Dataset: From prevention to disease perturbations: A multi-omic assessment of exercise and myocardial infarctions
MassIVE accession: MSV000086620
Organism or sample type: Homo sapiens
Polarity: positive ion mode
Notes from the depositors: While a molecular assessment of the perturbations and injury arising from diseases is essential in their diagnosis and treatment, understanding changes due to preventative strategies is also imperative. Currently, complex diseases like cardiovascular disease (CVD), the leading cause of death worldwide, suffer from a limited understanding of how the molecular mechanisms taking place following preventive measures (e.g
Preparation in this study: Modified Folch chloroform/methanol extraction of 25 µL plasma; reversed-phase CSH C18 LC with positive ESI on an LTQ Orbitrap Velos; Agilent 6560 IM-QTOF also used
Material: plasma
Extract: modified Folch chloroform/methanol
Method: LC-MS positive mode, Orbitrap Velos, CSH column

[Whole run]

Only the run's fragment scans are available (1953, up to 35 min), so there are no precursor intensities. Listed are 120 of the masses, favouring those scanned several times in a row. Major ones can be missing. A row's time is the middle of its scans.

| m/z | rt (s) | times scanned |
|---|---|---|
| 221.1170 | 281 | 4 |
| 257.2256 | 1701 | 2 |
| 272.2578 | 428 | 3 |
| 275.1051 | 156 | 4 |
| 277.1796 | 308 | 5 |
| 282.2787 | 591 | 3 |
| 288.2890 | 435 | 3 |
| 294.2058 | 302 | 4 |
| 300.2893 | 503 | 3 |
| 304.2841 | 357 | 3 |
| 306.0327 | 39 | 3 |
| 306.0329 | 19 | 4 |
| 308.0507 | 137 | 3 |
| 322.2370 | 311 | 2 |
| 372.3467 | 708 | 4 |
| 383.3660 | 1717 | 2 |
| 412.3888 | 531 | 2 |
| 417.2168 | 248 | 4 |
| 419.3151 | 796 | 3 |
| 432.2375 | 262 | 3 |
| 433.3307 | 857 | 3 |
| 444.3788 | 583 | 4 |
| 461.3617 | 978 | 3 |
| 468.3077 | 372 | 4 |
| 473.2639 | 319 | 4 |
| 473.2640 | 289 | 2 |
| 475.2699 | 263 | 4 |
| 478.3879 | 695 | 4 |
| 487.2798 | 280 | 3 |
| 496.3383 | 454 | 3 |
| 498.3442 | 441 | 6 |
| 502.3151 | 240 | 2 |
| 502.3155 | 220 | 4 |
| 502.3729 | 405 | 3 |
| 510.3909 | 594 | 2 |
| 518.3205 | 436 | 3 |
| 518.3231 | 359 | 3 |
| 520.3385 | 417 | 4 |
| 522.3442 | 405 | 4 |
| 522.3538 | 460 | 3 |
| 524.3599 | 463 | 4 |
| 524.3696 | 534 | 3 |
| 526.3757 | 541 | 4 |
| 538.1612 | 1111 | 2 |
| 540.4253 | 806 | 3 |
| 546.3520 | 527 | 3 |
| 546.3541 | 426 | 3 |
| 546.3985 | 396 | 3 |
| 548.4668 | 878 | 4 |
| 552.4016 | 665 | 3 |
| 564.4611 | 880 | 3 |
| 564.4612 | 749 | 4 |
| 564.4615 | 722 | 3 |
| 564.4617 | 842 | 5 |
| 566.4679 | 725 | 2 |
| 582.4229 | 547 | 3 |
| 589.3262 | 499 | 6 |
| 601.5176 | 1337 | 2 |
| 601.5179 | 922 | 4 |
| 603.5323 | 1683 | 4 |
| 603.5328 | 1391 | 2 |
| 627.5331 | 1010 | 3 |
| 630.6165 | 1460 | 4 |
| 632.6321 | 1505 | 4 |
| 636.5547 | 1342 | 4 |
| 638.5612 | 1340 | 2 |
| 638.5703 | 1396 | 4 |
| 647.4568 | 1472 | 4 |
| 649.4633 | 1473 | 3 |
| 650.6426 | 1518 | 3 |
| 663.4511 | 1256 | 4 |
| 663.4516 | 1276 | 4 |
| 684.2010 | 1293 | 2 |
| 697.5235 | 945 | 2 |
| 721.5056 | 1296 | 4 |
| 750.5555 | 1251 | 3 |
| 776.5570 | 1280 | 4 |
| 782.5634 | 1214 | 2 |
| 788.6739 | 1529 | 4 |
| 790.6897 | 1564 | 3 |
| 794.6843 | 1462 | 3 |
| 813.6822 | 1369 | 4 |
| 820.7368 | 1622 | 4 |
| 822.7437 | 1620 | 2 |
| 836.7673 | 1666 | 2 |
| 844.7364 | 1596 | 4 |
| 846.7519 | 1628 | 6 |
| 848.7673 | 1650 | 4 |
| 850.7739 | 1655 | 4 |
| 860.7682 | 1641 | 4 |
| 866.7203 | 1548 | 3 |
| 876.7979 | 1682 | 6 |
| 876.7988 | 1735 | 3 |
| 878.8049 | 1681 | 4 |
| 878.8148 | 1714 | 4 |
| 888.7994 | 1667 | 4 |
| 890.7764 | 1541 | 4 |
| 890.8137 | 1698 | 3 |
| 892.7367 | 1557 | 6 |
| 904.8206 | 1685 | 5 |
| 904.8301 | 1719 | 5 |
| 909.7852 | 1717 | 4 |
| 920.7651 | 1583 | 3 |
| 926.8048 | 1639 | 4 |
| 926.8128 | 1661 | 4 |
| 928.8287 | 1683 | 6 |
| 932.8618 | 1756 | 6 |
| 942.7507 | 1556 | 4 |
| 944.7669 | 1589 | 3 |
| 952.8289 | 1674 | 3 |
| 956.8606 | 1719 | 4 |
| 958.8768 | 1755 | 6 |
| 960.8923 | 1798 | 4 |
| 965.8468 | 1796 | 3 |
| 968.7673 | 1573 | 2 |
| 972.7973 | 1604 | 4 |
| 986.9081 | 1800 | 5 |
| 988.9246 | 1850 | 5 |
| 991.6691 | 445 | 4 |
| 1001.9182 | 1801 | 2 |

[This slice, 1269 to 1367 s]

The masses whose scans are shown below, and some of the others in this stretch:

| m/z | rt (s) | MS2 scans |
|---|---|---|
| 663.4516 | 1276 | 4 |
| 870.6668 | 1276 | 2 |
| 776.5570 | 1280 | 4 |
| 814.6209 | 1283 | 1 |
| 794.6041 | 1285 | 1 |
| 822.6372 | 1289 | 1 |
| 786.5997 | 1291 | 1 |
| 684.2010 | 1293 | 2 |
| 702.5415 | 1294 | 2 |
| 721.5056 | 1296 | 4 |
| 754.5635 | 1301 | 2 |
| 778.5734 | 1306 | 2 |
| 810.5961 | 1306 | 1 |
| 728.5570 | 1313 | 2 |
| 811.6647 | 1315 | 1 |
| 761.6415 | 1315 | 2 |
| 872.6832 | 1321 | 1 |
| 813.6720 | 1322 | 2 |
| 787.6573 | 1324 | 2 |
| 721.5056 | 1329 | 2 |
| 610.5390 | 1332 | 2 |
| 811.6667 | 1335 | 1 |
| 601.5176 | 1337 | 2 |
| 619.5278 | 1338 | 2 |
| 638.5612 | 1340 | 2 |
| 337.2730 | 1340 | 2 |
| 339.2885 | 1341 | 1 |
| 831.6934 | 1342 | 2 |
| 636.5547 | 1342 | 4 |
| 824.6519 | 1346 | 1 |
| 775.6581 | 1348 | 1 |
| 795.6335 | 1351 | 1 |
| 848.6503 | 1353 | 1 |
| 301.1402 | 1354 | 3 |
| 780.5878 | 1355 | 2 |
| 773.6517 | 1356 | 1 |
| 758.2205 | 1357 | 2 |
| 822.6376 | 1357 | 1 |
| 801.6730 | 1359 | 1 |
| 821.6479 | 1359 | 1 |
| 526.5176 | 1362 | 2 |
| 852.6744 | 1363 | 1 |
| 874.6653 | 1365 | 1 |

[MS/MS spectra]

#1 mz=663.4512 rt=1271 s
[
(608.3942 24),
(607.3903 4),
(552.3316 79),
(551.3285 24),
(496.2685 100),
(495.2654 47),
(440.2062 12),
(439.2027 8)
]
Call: [M+H]+ of C42H63O4P, probably Tris(2,4-di-tert-butylphenyl)phosphate, CC(C)(C)c1ccc(OP(=O)(Oc2ccc(C(C)(C)C)cc2C(C)(C)C)Oc2ccc(C(C)(C)C)cc2C(C)(C)C)c(C(C)(C)C)c1.

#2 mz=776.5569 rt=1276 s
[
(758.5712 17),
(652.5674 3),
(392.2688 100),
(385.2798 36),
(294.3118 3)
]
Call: Tentative composition C45H79NO7P+. Class: Glycerophospholipids. This scan alone may not settle the call.

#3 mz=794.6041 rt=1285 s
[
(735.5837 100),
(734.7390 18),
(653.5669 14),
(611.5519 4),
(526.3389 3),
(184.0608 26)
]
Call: Tentative composition C46H85NO7P+. This scan alone may not settle the call. Some main peaks are unassigned, so the spectrum may be mixed.

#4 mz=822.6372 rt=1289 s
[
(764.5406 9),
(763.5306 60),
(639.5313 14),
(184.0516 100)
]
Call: Probably PC O-40:5, C48H88NO7P, as [M+H]+. This scan alone may not settle the call.

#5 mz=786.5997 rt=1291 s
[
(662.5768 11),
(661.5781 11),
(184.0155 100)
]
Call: Tentative composition C44H85NO8P+. Class: Glycerophospholipids.
Annotated peaks:
184.0155 = C7H7NO3P+
661.5781 = C42H77O5+ (C2H8NO3P lost)
662.5768 = C42H79O3P+•

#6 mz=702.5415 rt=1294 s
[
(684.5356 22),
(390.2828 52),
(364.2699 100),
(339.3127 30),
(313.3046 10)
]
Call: The ion is C39H77NO7P+. This scan alone may not settle the call.

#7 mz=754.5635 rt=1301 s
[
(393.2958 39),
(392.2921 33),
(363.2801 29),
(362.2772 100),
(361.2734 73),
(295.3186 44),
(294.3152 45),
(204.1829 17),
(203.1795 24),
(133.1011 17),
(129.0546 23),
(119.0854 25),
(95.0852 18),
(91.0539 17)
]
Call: Low-mass fragments fit 133.1011 C10H13+, 129.0546 C6H9O3+, 119.0854 C9H11+, 95.0852 C7H11+, 91.0539 C7H7+. Commonly read as 91.0539 (benzyl or tropylium), though other structures fit.

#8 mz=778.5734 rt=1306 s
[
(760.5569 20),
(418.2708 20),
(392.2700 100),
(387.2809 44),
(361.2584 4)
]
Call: The ion is C45H81NO7P+. Class: Glycerophospholipids. This scan alone may not settle the call.
Annotated peaks:
418.2708 = C21H41NO5P+

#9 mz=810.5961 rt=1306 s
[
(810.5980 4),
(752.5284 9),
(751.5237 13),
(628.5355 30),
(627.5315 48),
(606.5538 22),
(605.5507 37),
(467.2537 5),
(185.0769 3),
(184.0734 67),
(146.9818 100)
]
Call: The ion is C44H86NNaO8P+. This scan alone may not settle the call.
Annotated peaks:
146.9818 = C2H5NaO4P+
467.2537 = C23H41NaO6P+
605.5507 = C39H73O4+
751.5237 = C41H77NaO8P+ (C3H9N lost)
810.5980 = C44H86NNaO8P+ (precursor)

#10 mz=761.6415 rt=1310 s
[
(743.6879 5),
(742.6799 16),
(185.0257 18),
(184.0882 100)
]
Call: Tentatively the lipid SM 38:1;O2 (C43H87N2O6P, [M+H]+). What was isolated is the M+2 isotope of that ion.

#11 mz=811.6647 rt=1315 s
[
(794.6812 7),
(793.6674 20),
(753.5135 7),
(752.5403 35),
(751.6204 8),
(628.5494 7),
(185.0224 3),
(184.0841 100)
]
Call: Probably SM 42:3;O2, C47H91N2O6P, as [M+H]+. This scan alone may not settle the call.
Annotated peaks:
184.0841 = C8H12N2O3+•

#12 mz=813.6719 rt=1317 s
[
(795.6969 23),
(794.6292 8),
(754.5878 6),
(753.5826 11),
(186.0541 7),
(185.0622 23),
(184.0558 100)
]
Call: Tentative composition C47H92N2O6P+. What was isolated is the M+2 isotope of that ion.

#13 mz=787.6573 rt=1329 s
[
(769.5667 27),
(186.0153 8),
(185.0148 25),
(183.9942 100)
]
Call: Tentative composition C45H90N2O6P+. What was isolated is the M+2 isotope of that ion.

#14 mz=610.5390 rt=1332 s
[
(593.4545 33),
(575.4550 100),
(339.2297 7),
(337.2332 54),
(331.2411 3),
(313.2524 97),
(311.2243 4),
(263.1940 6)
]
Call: The ion is C37H72NO5+. This scan alone may not settle the call. Some main peaks are unassigned, so the spectrum may be mixed.

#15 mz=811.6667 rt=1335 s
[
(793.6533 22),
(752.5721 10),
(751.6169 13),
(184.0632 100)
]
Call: Probably SM 42:3;O2, C47H91N2O6P, as [M+H]+. This scan alone may not settle the call.
Annotated peaks:
184.0632 = C11H8N2O+•

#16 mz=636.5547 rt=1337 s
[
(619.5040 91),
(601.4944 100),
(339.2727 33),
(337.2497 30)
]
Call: Tentative composition C39H74NO5+. Some main peaks are unassigned, so the spectrum may be mixed.

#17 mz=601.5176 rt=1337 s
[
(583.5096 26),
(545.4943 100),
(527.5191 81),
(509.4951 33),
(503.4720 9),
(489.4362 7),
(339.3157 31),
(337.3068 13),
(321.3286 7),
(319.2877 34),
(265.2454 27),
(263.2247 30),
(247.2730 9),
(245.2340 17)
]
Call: Tentative composition C39H69O4+.
Annotated peaks:
527.5191 = C37H67O+ (C2H2O3 lost)
545.4943 = C36H65O3+ (C3H4O lost)
583.5096 = C39H67O3+ (H2O lost)

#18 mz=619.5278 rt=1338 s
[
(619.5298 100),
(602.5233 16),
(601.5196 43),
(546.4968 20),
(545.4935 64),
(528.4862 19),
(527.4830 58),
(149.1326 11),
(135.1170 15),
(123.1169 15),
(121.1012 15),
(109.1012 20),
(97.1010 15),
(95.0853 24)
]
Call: Ion C39H71O5+, likely [M+H]+ of C39H70O5; structure open.
Annotated peaks:
95.0853 = C7H11+
97.1010 = C7H13+
109.1012 = C8H13+
121.1012 = C9H13+
123.1169 = C9H15+
135.1170 = C10H15+
149.1326 = C11H17+
527.4830 = C36H63O2+ (C3H8O3 lost)
545.4935 = C36H65O3+ (C3H6O2 lost)
601.5196 = C39H69O4+ (H2O lost)
619.5298 = C39H71O5+ (precursor)

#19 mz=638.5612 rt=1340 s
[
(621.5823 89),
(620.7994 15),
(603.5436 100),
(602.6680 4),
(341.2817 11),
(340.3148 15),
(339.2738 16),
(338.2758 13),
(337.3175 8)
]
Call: Tentative composition C39H74NO5+. What was isolated is the M+2 isotope of that ion.

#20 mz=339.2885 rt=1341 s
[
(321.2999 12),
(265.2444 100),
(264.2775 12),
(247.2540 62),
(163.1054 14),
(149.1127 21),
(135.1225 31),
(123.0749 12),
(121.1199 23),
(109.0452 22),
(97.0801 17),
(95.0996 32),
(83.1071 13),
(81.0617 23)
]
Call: Tentative composition C21H39O3+. This scan alone may not settle the call. Some main peaks are unassigned, so the spectrum may be mixed.

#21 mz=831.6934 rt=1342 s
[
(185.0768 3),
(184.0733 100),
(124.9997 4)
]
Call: Ion C47H96N2O7P+, likely [M+H]+ of C47H95N2O7P; structure open.
Annotated peaks:
184.0733 = C5H15NO4P+

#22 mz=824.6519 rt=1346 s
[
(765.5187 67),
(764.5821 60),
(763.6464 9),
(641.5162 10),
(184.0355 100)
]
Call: The ion is C48H91NO7P+. This scan alone may not settle the call. Some main peaks are unassigned, so the spectrum may be mixed.

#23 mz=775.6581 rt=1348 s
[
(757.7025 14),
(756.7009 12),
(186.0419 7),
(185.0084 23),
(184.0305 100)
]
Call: Tentatively the lipid SM 39:1;O2 (C44H89N2O6P, [M+H]+). What was isolated is the M+2 isotope of that ion.

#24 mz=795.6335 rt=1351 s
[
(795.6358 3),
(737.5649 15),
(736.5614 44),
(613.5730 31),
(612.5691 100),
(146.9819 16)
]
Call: Ion C44H89N2NaO6P+, likely [M+Na]+ of C44H89N2O6P; structure open. Class: Sphingolipids.
Annotated peaks:
146.9819 = C2H5NaO4P+
736.5614 = C41H80NNaO6P+ (C3H9N lost)
795.6358 = C44H89N2NaO6P+ (precursor)

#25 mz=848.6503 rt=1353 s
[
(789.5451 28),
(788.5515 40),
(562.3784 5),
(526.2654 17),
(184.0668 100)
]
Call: Tentative composition C50H91NO7P+. This scan alone may not settle the call. Some main peaks are unassigned, so the spectrum may be mixed.

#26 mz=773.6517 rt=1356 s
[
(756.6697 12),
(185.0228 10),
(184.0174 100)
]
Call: Tentative composition C44H90N2O6P+. This scan alone may not settle the call.

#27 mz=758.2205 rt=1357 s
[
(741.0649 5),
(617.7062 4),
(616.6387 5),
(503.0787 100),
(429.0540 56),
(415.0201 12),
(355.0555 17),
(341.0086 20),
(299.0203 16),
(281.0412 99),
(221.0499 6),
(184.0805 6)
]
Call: Reads as siloxane background ion. This scan alone may not settle the call.

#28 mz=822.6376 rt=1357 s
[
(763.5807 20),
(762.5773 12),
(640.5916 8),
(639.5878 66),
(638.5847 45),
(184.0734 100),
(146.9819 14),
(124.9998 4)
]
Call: Tentatively the lipid PC O-40:5 (C48H88NO7P, [M+H]+).
Annotated peaks:
184.0734 = C5H15NO4P+
638.5847 = C43H76NO2+ (C5H13O5P lost)
639.5878 = C47H75+
762.5773 = C45H81NO6P+ (C3H8O lost)

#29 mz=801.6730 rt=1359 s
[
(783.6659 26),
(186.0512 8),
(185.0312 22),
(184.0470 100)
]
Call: Tentative composition C46H92N2O6P+. What was isolated is the M+2 isotope of that ion.

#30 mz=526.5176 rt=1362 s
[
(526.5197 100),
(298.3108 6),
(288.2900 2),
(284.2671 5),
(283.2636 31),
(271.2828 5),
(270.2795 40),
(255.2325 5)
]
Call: The ion is C33H68NO3+. This scan alone may not settle the call.
Annotated peaks:
255.2325 = C16H31O2+
270.2795 = C17H36NO+
283.2636 = C18H35O2+
288.2900 = C17H38NO2+
298.3108 = C19H40NO+
526.5197 = C33H68NO3+ (precursor)

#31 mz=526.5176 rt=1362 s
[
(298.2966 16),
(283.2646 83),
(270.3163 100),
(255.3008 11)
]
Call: The ion is C33H68NO3+. This scan alone may not settle the call.

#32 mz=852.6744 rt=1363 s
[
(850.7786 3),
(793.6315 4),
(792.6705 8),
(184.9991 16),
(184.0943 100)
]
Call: Tentative composition C50H93NO7P+. What was isolated is the M+2 isotope of that ion.

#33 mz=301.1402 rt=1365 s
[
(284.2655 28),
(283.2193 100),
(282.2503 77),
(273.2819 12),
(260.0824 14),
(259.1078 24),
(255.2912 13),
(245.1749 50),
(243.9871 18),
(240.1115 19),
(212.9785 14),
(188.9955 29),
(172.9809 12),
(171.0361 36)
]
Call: Tentative composition C16H22NaO4+. This scan alone may not settle the call.

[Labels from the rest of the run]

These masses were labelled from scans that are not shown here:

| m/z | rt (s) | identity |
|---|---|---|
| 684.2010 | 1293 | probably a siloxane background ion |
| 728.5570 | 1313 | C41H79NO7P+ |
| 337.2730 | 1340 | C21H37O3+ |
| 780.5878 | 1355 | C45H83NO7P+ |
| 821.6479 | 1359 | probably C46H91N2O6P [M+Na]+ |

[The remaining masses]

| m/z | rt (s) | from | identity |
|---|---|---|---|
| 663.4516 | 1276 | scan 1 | likely Tris(2,4-di-tert-butylphenyl)phosphate, C42H63O4P [M+H]+, usually a lab contaminant |
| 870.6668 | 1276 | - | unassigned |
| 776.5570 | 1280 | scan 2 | tentatively C45H79NO7P+ |
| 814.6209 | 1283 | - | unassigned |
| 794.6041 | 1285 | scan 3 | tentatively C46H85NO7P+ (the spectrum may be mixed) |
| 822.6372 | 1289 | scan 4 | likely PC O-40:5, C48H88NO7P [M+H]+ |
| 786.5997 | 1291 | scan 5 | tentatively C44H85NO8P+ |
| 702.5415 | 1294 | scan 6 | probably C39H77NO7P+ |
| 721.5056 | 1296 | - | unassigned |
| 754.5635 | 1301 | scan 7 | unassigned |
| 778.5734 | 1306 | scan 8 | probably C45H81NO7P+ |
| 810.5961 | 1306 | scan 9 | probably C44H86NNaO8P+ |
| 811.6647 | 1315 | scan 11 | likely SM 42:3;O2, C47H91N2O6P [M+H]+ |
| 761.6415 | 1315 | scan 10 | perhaps an isotope peak of C43H88N2O6P+ |
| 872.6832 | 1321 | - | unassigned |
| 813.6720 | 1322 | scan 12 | perhaps an isotope peak of C47H92N2O6P+ |
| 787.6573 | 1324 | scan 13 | perhaps an isotope peak of C45H90N2O6P+ |
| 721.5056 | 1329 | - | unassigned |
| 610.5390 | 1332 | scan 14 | probably C37H72NO5+ (the spectrum may be mixed) |
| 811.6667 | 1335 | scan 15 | likely SM 42:3;O2, C47H91N2O6P [M+H]+ |
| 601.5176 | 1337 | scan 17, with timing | probably [M+H-H2O]+ of the molecule that gives 619.5278 (C39H70O5) |
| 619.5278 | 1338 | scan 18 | probably C39H70O5 [M+H]+ |
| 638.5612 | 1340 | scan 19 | perhaps an isotope peak of C39H74NO5+ |
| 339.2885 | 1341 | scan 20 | tentatively C21H39O3+ (the spectrum may be mixed) |
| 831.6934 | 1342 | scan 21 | probably C47H95N2O7P [M+H]+ |
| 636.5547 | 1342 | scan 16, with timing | probably [M+NH4]+ of the molecule that gives 619.5278 (C39H70O5) |
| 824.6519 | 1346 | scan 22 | probably C48H91NO7P+ (the spectrum may be mixed) |
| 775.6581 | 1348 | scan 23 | perhaps an isotope peak of C44H90N2O6P+ |
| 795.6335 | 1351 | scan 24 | probably C44H89N2O6P [M+Na]+ |
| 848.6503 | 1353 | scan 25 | tentatively C50H91NO7P+ (the spectrum may be mixed) |
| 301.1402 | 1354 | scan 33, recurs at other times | tentatively C16H22NaO4+ (perhaps background, or a peak's tail) |
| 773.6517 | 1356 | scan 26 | tentatively C44H90N2O6P+ |
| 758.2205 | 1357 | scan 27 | probably a siloxane background ion |
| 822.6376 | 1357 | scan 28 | tentatively PC O-40:5, C48H88NO7P [M+H]+ |
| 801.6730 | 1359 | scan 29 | perhaps an isotope peak of C46H92N2O6P+ |
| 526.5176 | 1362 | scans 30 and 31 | probably C33H68NO3+ |
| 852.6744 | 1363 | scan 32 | perhaps an isotope peak of C50H93NO7P+ |
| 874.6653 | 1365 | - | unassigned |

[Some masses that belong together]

- At 1338 s, 3 masses probably come from one molecule, C39H70O5: 619.5278 [M+H]+, 636.5547 [M+NH4]+ and 601.5176 [M+H-H2O]+.